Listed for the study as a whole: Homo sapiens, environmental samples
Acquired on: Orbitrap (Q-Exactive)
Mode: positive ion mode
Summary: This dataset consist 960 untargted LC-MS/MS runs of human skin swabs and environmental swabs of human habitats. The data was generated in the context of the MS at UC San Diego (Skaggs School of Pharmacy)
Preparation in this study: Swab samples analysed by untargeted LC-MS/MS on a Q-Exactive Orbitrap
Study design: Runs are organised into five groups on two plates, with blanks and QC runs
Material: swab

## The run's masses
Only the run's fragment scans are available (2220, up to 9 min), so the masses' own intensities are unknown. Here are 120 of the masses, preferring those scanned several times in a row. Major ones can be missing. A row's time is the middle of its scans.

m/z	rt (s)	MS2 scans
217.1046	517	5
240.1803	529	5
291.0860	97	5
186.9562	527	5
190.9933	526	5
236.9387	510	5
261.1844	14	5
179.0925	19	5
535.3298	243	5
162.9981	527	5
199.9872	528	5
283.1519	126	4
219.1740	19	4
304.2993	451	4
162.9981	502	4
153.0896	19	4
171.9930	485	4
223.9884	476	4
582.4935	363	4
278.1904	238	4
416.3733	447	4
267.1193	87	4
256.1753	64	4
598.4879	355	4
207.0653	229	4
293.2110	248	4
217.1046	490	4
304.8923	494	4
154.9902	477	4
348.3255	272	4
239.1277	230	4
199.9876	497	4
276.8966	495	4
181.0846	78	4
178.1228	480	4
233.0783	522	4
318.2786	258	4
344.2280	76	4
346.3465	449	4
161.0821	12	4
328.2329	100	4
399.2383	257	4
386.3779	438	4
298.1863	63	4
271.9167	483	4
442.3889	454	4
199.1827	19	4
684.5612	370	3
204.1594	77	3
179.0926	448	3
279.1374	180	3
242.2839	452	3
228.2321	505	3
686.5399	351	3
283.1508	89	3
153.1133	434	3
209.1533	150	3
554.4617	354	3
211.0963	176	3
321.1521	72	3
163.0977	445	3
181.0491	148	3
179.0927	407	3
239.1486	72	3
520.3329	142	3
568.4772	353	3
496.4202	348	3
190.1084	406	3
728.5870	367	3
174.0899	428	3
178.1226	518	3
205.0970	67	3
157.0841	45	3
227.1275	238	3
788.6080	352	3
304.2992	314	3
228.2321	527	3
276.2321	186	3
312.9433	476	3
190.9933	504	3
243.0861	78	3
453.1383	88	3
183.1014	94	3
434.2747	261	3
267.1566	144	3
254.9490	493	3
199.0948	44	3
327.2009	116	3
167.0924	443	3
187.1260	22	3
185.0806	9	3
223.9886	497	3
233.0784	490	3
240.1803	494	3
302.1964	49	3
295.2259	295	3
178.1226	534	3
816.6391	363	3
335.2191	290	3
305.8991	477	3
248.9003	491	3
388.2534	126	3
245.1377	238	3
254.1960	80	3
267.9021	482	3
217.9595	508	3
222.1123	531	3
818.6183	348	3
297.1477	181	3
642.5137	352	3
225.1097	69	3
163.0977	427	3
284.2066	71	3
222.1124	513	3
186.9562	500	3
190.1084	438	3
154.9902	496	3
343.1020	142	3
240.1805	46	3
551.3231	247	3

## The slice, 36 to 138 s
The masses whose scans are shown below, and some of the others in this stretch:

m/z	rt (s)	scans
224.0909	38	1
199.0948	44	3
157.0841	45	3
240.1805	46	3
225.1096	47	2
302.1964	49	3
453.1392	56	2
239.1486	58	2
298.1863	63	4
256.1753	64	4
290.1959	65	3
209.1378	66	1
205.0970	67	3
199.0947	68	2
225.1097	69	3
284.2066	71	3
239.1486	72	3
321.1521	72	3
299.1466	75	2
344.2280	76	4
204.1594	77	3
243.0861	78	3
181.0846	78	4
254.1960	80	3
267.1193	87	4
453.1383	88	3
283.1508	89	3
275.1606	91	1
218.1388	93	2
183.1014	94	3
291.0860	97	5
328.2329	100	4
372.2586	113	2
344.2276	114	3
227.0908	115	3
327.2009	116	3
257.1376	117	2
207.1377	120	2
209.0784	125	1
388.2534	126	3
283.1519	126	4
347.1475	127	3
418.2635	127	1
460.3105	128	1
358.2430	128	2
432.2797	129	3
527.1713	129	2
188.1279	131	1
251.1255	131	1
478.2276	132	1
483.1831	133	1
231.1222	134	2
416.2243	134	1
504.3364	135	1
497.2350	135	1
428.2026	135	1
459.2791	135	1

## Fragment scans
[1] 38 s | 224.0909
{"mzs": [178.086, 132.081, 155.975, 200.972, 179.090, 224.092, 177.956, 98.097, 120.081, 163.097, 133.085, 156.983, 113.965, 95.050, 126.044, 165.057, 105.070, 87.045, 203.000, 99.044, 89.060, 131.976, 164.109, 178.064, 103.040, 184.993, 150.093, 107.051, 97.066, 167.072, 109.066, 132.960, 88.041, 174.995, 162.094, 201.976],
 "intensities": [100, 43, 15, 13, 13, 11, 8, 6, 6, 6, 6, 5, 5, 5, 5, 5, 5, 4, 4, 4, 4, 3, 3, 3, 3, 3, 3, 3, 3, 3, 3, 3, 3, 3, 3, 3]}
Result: Ion C11H14NO4+, likely [M+H]+ of C11H13NO4; structure open. Confidence 0.97. Likely class: Carboxylic acids and derivatives.
Ranked candidates for C11H13NO4 [M+H]+:
  2-(carboxymethylamino)-3-phenylpropanoic acid, O=C(O)CNC(Cc1ccccc1)C(=O)O: 0.11
  not listed: 0.89
Peak formulas, by exact mass:
  m/z 224.092 C11H14NO4+ (precursor)
  m/z 178.086 C10H12NO2+
  m/z 132.081 C9H10N+
  m/z 120.081 C8H10N+
  m/z 105.070 C8H9+
  m/z 99.044 C5H7O2+
  m/z 95.050 C6H7O+

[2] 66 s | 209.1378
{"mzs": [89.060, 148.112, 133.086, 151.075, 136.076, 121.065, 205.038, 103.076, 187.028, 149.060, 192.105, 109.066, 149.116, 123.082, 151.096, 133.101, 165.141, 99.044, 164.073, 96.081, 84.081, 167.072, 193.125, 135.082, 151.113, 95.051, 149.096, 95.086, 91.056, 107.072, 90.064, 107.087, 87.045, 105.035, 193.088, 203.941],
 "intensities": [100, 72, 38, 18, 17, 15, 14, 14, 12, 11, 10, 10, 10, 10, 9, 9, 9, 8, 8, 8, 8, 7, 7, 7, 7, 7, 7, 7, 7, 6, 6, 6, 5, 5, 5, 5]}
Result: Ion C9H21O5+, likely [M+H]+ of C9H20O5; structure open. Confidence 0.91.
Ranked candidates for C9H20O5 [M+H]+:
  COCCOCCOCCOCCO: 0.17
  3-[2-[2-(2-hydroxyethoxy)ethoxy]ethoxy]propan-1-ol, OCCCOCCOCCOCCO (in silico): 0.04
  not listed: 0.79
Peak formulas, by exact mass:
  m/z 151.096 C6H15O4+
  m/z 121.065 C8H9O+
  m/z 103.076 C5H11O2+
  m/z 99.044 C5H7O2+
  m/z 95.086 C7H11+
  m/z 89.060 C4H9O2+

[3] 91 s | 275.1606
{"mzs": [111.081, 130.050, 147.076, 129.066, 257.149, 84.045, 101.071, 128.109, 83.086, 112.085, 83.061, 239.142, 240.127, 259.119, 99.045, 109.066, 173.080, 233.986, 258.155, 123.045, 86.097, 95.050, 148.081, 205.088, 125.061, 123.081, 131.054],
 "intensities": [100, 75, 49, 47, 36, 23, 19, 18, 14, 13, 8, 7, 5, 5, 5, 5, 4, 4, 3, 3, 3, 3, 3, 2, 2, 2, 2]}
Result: Ion C12H23N2O5+, likely [M+H]+ of C12H22N2O5; structure open. Confidence 0.98. Likely class: Carboxylic acids and derivatives.
Peak formulas, by exact mass:
  m/z 257.149 C12H21N2O4+
  m/z 147.076 C5H11N2O3+
  m/z 130.050 C5H8NO3+
  m/z 129.066 C5H9N2O2+
  m/z 111.081 C7H11O+
  m/z 101.071 C4H9N2O+
  m/z 84.045 C4H6NO+
  m/z 83.086 C6H11+
  m/z 83.061 C4H7N2+

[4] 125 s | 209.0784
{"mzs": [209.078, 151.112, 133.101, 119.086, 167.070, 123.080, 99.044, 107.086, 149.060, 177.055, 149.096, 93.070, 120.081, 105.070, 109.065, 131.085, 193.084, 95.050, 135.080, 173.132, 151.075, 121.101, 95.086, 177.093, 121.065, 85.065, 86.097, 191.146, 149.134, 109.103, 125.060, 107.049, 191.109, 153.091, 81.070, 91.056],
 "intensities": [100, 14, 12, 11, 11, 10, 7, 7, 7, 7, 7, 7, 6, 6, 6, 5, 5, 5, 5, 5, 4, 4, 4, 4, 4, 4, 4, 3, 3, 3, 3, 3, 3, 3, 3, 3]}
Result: Low-mass fragments fit 125.060 C7H9O2+, 123.080 C8H11O+, 109.065 C7H9O+, 107.086 C8H11+, 99.044 C5H7O2+, 95.086 C7H11+, 95.050 C6H7O+, 93.070 C7H9+, 85.065 C5H9O+, 81.070 C6H9+.

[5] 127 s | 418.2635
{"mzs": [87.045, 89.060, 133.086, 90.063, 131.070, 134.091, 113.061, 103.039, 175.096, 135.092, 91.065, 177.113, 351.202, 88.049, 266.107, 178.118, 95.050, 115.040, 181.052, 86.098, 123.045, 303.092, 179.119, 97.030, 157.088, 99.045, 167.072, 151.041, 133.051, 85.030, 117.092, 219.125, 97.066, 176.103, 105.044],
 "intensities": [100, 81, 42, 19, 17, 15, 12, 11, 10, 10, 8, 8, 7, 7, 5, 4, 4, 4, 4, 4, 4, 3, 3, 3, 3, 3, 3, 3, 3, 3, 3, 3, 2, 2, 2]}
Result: Ion C17H40NO10+, likely [M+NH4]+ of C17H36O10; structure open. Confidence 0.74.
Ranked candidates for C17H36O10 [M+NH4]+:
  COC(O)COCCOCCOCCOCCOCCOCCOCCO: 0.16
  not listed: 0.84
Peak formulas, by exact mass:
  m/z 351.202 C16H31O8+
  m/z 177.113 C8H17O4+
  m/z 175.096 C8H15O4+
  m/z 131.070 C6H11O3+
  m/z 103.039 C4H7O3+
  m/z 89.060 C4H9O2+
  m/z 87.045 C4H7O2+

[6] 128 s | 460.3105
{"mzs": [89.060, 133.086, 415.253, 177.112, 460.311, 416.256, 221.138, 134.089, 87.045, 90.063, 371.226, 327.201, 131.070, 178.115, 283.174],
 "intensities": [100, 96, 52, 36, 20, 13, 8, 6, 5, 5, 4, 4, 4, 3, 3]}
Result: Tentatively PEG-10EO, CCOCCOCCOCCOCCOCCOCCOCCOCCOCCO (C20H42O10, [M+NH4]+). Confidence 0.55. Likely class: Organooxygen compounds.
Ranked candidates for C20H42O10 [M+NH4]+:
  PEG-10EO, CCOCCOCCOCCOCCOCCOCCOCCOCCOCCO: 0.55
  not listed: 0.45
Peak formulas, by exact mass:
  m/z 460.311 C20H46NO10+ (precursor)
  m/z 415.253 C18H39O10+
  m/z 371.226 C16H35O9+
  m/z 327.201 C14H31O8+
  m/z 221.138 C10H21O5+
  m/z 177.112 C8H17O4+
  m/z 89.060 C4H9O2+
  m/z 87.045 C4H7O2+

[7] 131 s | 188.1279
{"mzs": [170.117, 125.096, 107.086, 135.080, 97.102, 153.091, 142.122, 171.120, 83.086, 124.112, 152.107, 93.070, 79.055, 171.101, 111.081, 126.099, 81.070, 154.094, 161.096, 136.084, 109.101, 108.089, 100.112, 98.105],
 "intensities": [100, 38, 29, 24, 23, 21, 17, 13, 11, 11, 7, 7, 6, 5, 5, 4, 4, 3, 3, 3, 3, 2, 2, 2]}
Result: Tentatively 9-amino-9-oxononanoic acid, NC(=O)CCCCCCCC(=O)O (C9H17NO3, [M+H]+). Confidence 0.52. Likely class: Fatty Acyls.
Ranked candidates for C9H17NO3 [M+H]+:
  9-amino-9-oxononanoic acid, NC(=O)CCCCCCCC(=O)O: 0.52
  8-amino-7-oxononanoic acid, CC(N)C(=O)CCCCCC(=O)O: 0.07
  8-amino-2-methyl-8-oxooctanoic acid, CC(CCCCCC(N)=O)C(=O)O: 0.05
  not listed: 0.36
Peak formulas, by exact mass:
  m/z 171.101 C9H15O3+
  m/z 170.117 C9H16NO2+
  m/z 153.091 C9H13O2+
  m/z 152.107 C9H14NO+
  m/z 142.122 C8H16NO+
  m/z 135.080 C9H11O+
  m/z 125.096 C8H13O+
  m/z 124.112 C8H14N+
  m/z 111.081 C7H11O+
  m/z 107.086 C8H11+
  m/z 97.102 C7H13+
  m/z 93.070 C7H9+
  m/z 83.086 C6H11+
  m/z 81.070 C6H9+
  m/z 79.055 C6H7+

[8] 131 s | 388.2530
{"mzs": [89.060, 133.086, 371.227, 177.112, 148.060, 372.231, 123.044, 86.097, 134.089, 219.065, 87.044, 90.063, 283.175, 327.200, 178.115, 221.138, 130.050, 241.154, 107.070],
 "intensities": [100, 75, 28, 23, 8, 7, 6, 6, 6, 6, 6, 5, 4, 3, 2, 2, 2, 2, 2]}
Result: Likely Octaethylene glycol, OCCOCCOCCOCCOCCOCCOCCOCCO (C16H34O9, [M+NH4]+). Confidence 0.88. Likely class: Organooxygen compounds.
Ranked candidates for C16H34O9 [M+NH4]+:
  Octaethylene glycol, OCCOCCOCCOCCOCCOCCOCCOCCO: 0.88
  not listed: 0.12
Peak formulas, by exact mass:
  m/z 371.227 C16H35O9+
  m/z 283.175 C12H27O7+
  m/z 177.112 C8H17O4+
  m/z 123.044 C7H7O2+
  m/z 89.060 C4H9O2+
  m/z 87.044 C4H7O2+

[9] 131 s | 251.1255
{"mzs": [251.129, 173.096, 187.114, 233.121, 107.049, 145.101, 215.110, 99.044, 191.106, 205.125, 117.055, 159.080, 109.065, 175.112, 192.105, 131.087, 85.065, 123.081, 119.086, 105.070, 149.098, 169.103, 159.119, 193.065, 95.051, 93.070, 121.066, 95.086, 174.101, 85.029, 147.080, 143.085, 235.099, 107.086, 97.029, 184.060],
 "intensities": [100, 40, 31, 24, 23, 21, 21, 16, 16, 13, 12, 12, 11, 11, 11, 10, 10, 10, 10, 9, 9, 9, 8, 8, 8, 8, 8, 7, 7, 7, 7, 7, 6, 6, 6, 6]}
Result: Low-mass fragments fit 123.081 C8H11O+, 117.055 C5H9O3+, 109.065 C7H9O+, 107.086 C8H11+, 99.044 C5H7O2+, 97.029 C5H5O2+, 95.086 C7H11+, 93.070 C7H9+, 85.065 C5H9O+, 85.029 C4H5O2+.

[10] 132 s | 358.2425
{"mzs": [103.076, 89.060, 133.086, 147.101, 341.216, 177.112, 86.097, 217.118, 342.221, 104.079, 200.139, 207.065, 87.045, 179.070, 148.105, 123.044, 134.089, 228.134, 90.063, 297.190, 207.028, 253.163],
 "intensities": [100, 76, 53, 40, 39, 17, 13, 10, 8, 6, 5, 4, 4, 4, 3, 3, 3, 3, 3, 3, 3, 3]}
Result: Likely COCCOCCOCCOCCOCCOCCOCCO (C15H32O8, [M+NH4]+). Confidence 0.75. Likely class: Organooxygen compounds.
Ranked candidates for C15H32O8 [M+NH4]+:
  COCCOCCOCCOCCOCCOCCOCCO: 0.75
  not listed: 0.25
Peak formulas, by exact mass:
  m/z 341.216 C15H33O8+
  m/z 177.112 C8H17O4+
  m/z 147.101 C7H15O3+
  m/z 103.076 C5H11O2+
  m/z 89.060 C4H9O2+

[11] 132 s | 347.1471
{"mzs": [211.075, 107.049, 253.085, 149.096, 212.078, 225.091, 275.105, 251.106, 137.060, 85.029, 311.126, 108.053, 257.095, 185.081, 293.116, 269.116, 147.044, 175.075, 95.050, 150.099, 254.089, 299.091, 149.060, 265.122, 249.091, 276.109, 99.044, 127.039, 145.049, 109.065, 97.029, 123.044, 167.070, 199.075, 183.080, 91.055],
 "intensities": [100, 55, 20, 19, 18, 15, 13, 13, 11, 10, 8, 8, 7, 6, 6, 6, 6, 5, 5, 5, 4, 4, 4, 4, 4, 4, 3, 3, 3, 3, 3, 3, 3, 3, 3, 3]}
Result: [M+H]+ of C19H22O6; a weak lead is Oc1ccc2cc1-c1cc(ccc1O)CC(O)C(O)CC(O)C(O)C2 or something close to it. Confidence 0.51.
Ranked candidates for C19H22O6 [M+H]+:
  Oc1ccc2cc1-c1cc(ccc1O)CC(O)C(O)CC(O)C(O)C2: 0.35
  Oc1ccc2cc1-c1cc(ccc1O)CC(O)C(O)C(O)CC(O)C2: 0.10
  not listed: 0.55
Peak formulas, by exact mass:
  m/z 299.091 C17H15O5+
  m/z 269.116 C17H17O3+
  m/z 257.095 C19H13O+
  m/z 253.085 C16H13O3+
  m/z 251.106 C17H15O2+
  m/z 225.091 C15H13O2+
  m/z 211.075 C14H11O2+
  m/z 185.081 C9H13O4+
  m/z 175.075 C11H11O2+
  m/z 149.096 C10H13O+
  m/z 147.044 C9H7O2+
  m/z 137.060 C8H9O2+
  m/z 107.049 C7H7O+
  m/z 95.050 C6H7O+
  m/z 85.029 C4H5O2+

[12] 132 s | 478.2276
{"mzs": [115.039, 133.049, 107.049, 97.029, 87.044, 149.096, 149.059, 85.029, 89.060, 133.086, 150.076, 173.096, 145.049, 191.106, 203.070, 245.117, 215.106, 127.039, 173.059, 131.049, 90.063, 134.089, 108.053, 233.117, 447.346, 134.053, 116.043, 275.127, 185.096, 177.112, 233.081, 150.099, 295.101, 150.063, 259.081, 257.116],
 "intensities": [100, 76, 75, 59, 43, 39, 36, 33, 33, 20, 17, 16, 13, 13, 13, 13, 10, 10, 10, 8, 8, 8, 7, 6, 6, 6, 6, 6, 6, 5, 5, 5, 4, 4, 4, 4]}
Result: [M+NH4]+ of C21H32O11; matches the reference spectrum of CC(CCc1ccc(O)cc1)OC1OC(COC2OCC(O)(CO)C2O)C(O)C(O)C1O. Stereochemistry is not determined. Belongs to Fatty Acyls.
Peak formulas, by exact mass:
  m/z 259.081 C11H15O7+
  m/z 245.117 C15H17O3+
  m/z 233.117 C14H17O3+
  m/z 233.081 C13H13O4+
  m/z 215.106 C14H15O2+
  m/z 203.070 C12H11O3+
  m/z 191.106 C12H15O2+
  m/z 185.096 C13H13O+
  m/z 173.096 C12H13O+
  m/z 173.059 C11H9O2+
  m/z 150.076 C5H12NO4+
  m/z 149.096 C10H13O+
  m/z 149.059 C9H9O2+
  m/z 145.049 C6H9O4+
  m/z 133.049 C5H9O4+
  m/z 131.049 C9H7O+
  m/z 127.039 C6H7O3+
  m/z 115.039 C5H7O3+
  m/z 107.049 C7H7O+
  m/z 97.029 C5H5O2+
  m/z 87.044 C4H7O2+
  m/z 85.029 C4H5O2+

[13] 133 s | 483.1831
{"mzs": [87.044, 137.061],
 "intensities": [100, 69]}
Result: Elutes with scan 12, and together they fit one molecule, C21H32O11, as [M+NH4]+ there and [M+Na]+ here. The ion is then C21H32NaO11+.
Peak formulas, by exact mass:
  m/z 87.044 C4H7O2+

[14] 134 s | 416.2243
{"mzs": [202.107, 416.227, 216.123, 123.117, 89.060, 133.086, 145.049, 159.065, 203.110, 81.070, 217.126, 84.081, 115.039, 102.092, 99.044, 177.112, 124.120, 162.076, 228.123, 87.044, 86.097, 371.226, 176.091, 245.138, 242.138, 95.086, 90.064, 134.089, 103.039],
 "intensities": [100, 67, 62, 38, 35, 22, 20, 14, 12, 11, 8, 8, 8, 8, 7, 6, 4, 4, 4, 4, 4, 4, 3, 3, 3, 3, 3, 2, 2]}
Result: Low-mass fragments fit 123.117 C9H15+, 115.039 C5H7O3+, 102.092 C5H12NO+, 99.044 C5H7O2+, 89.060 C4H9O2+, 84.081 C5H10N+, 81.070 C6H9+. Commonly read as 89.060 (polyethylene glycol unit), though other structures fit.

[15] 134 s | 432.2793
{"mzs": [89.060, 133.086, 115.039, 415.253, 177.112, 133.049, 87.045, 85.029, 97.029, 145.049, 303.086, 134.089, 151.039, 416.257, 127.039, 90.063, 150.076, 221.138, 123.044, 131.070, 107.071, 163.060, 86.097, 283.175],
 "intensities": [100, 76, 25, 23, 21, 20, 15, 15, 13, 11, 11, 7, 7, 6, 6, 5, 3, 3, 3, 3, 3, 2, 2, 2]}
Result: Likely Nonaethylene glycol, OCCOCCOCCOCCOCCOCCOCCOCCOCCO (C18H38O10, [M+NH4]+). Confidence 0.83. Likely class: Organooxygen compounds.
Ranked candidates for C18H38O10 [M+NH4]+:
  Nonaethylene glycol, OCCOCCOCCOCCOCCOCCOCCOCCOCCO: 0.83
  not listed: 0.17
Peak formulas, by exact mass:
  m/z 415.253 C18H39O10+
  m/z 177.112 C8H17O4+
  m/z 151.039 C8H7O3+
  m/z 145.049 C6H9O4+
  m/z 133.049 C5H9O4+
  m/z 127.039 C6H7O3+
  m/z 115.039 C5H7O3+
  m/z 97.029 C5H5O2+
  m/z 89.060 C4H9O2+
  m/z 87.045 C4H7O2+
  m/z 85.029 C4H5O2+

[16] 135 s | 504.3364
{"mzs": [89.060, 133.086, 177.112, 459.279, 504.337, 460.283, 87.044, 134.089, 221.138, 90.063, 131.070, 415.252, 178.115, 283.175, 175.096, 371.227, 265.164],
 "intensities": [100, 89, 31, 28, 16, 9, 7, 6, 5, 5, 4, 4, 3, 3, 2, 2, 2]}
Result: Tentatively CCOCCOCCOCCOCCOCCOCCOCCOCCOCCOCCO (C22H46O11, [M+NH4]+). Confidence 0.64. Likely class: Organooxygen compounds.
Ranked candidates for C22H46O11 [M+NH4]+:
  CCOCCOCCOCCOCCOCCOCCOCCOCCOCCOCCO: 0.64
  OCCOCCOCCOCCOCCCCOCCOCCOCCOCCOCCO: 0.03
  not listed: 0.33
Peak formulas, by exact mass:
  m/z 504.337 C22H50NO11+ (precursor)
  m/z 459.279 C20H43O11+
  m/z 221.138 C10H21O5+
  m/z 177.112 C8H17O4+
  m/z 131.070 C6H11O3+
  m/z 89.060 C4H9O2+
  m/z 87.044 C4H7O2+

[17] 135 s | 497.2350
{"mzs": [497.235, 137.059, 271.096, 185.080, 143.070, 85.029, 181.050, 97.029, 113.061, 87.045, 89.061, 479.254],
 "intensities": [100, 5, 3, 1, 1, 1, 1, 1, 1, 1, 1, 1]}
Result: Ion formula probably C20H42KO11+. Another ion of the same compound would help confirm this. Confidence 0.55.
Peak formulas, by exact mass:
  m/z 497.235 C20H42KO11+ (precursor)
  m/z 185.080 C9H13O4+
  m/z 181.050 C9H9O4+
  m/z 143.070 C7H11O3+
  m/z 137.059 C8H9O2+
  m/z 97.029 C5H5O2+
  m/z 85.029 C4H5O2+

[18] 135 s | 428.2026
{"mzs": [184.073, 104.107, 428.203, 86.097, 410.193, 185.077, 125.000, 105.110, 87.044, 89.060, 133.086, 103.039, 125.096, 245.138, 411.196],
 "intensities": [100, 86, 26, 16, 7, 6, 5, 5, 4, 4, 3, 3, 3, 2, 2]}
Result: Probably LPC 9:1;O2, C17H34NO9P, as [M+H]+. Confidence 0.77.
Peak formulas, by exact mass:
  m/z 428.203 C17H35NO9P+ (precursor)
  m/z 410.193 C17H33NO8P+
  m/z 184.073 C5H15NO4P+
  m/z 125.000 C2H6O4P+
  m/z 104.107 C5H14NO+
  m/z 87.044 C4H7O2+
  m/z 86.097 C5H12N+

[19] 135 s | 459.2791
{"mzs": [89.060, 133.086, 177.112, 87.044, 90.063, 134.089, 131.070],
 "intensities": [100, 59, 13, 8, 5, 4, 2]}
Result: [M+H]+ of C20H42O11. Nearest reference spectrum decaethylene glycol, OCCOCCOCCOCCOCCOCCOCCOCCOCCOCCO; the fit is partial, so an isomer is as likely. (Organic oxygen compounds / Organooxygen compounds).
Peak formulas, by exact mass:
  m/z 177.112 C8H17O4+
  m/z 131.070 C6H11O3+
  m/z 89.060 C4H9O2+
  m/z 87.044 C4H7O2+

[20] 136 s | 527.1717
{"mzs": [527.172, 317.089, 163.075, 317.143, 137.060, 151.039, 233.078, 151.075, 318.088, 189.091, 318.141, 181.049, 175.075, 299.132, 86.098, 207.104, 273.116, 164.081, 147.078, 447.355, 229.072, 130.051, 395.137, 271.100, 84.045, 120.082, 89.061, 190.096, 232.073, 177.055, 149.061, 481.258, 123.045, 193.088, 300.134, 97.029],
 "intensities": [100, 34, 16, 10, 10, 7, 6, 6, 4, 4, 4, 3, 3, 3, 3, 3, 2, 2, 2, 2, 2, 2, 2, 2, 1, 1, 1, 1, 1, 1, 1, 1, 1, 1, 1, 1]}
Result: Ion C22H32NaO13+, likely [M+Na]+ of C22H32O13; structure open.

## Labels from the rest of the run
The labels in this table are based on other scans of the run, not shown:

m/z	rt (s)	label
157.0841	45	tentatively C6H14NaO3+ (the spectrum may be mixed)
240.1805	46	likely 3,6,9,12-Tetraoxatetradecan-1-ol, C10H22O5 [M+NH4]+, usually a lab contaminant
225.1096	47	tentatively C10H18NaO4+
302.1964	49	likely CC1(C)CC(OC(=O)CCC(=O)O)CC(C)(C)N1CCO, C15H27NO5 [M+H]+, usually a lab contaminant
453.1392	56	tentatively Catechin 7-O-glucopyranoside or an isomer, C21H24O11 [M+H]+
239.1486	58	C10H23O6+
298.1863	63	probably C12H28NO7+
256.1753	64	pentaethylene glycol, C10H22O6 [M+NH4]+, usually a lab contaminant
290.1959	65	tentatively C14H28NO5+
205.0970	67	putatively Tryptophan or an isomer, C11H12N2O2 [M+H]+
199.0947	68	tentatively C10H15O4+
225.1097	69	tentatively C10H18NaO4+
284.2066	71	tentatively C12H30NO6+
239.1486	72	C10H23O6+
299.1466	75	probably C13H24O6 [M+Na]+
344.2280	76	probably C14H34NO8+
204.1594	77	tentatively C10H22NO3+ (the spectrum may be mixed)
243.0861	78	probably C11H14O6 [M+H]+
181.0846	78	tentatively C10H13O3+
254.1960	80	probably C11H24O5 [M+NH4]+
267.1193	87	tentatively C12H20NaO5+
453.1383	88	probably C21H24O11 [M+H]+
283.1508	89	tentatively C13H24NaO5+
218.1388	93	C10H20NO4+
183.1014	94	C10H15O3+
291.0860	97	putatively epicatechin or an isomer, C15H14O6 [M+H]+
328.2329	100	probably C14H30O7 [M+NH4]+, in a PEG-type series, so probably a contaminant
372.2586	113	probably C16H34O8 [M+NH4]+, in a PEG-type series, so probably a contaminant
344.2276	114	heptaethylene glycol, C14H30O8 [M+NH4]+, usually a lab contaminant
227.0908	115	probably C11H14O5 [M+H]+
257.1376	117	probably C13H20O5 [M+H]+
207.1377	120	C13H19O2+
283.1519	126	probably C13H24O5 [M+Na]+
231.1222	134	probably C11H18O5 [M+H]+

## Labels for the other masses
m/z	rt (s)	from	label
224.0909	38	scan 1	probably C11H13NO4 [M+H]+
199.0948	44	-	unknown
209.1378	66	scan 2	probably C9H20O5 [M+H]+
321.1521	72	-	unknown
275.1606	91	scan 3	probably C12H22N2O5 [M+H]+
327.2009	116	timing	probably [M+H]+ of the molecule that gives 344.2276 (heptaethylene glycol), usually a lab contaminant
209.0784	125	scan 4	unknown
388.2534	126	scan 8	likely Octaethylene glycol, C16H34O9 [M+NH4]+, usually a lab contaminant
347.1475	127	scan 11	tentatively Oc1ccc2cc1-c1cc(ccc1O)CC(O)C(O)CC(O)C(O)C2 or an isomer, C19H22O6 [M+H]+
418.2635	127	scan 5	probably C17H36O10 [M+NH4]+
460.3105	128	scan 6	tentatively PEG-10EO, C20H42O10 [M+NH4]+, usually a lab contaminant
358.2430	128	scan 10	likely COCCOCCOCCOCCOCCOCCOCCO, C15H32O8 [M+NH4]+, usually a lab contaminant
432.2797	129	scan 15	likely Nonaethylene glycol, C18H38O10 [M+NH4]+, usually a lab contaminant
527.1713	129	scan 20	probably C22H32O13 [M+Na]+
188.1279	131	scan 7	tentatively 9-amino-9-oxononanoic acid, C9H17NO3 [M+H]+
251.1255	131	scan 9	unknown
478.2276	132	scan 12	putatively CC(CCc1ccc(O)cc1)OC1OC(COC2OCC(O)(CO)C2O)C(O)C(O)C1O or an isomer, C21H32O11 [M+NH4]+
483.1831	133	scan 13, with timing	probably [M+Na]+ of the molecule that gives 478.2276 (C21H32O11)
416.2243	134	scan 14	unknown
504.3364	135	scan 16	tentatively CCOCCOCCOCCOCCOCCOCCOCCOCCOCCOCCO, C22H46O11 [M+NH4]+, usually a lab contaminant
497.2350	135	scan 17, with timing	probably [M+K]+ of the molecule that gives 459.2791 (tentatively decaethylene glycol or an isomer), usually a lab contaminant
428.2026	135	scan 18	likely LPC 9:1;O2, C17H34NO9P [M+H]+
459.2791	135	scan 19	tentatively decaethylene glycol or an isomer, C20H42O11 [M+H]+, usually a lab contaminant

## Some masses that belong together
- At 114 s, 2 masses probably come from one molecule, heptaethylene glycol (C14H30O8), usually a lab contaminant: 344.2276 [M+NH4]+ and 327.2009 [M+H]+.
- At 132 s, 2 masses probably come from one molecule, putatively CC(CCc1ccc(O)cc1)OC1OC(COC2OCC(O)(CO)C2O)C(O)C(O)C1O or an isomer (C21H32O11): 478.2276 [M+NH4]+ and 483.1831 [M+Na]+.
- At 135 s, 2 masses probably come from one molecule, tentatively decaethylene glycol or an isomer (C20H42O11), usually a lab contaminant: 459.2791 [M+H]+ and 497.2350 [M+K]+.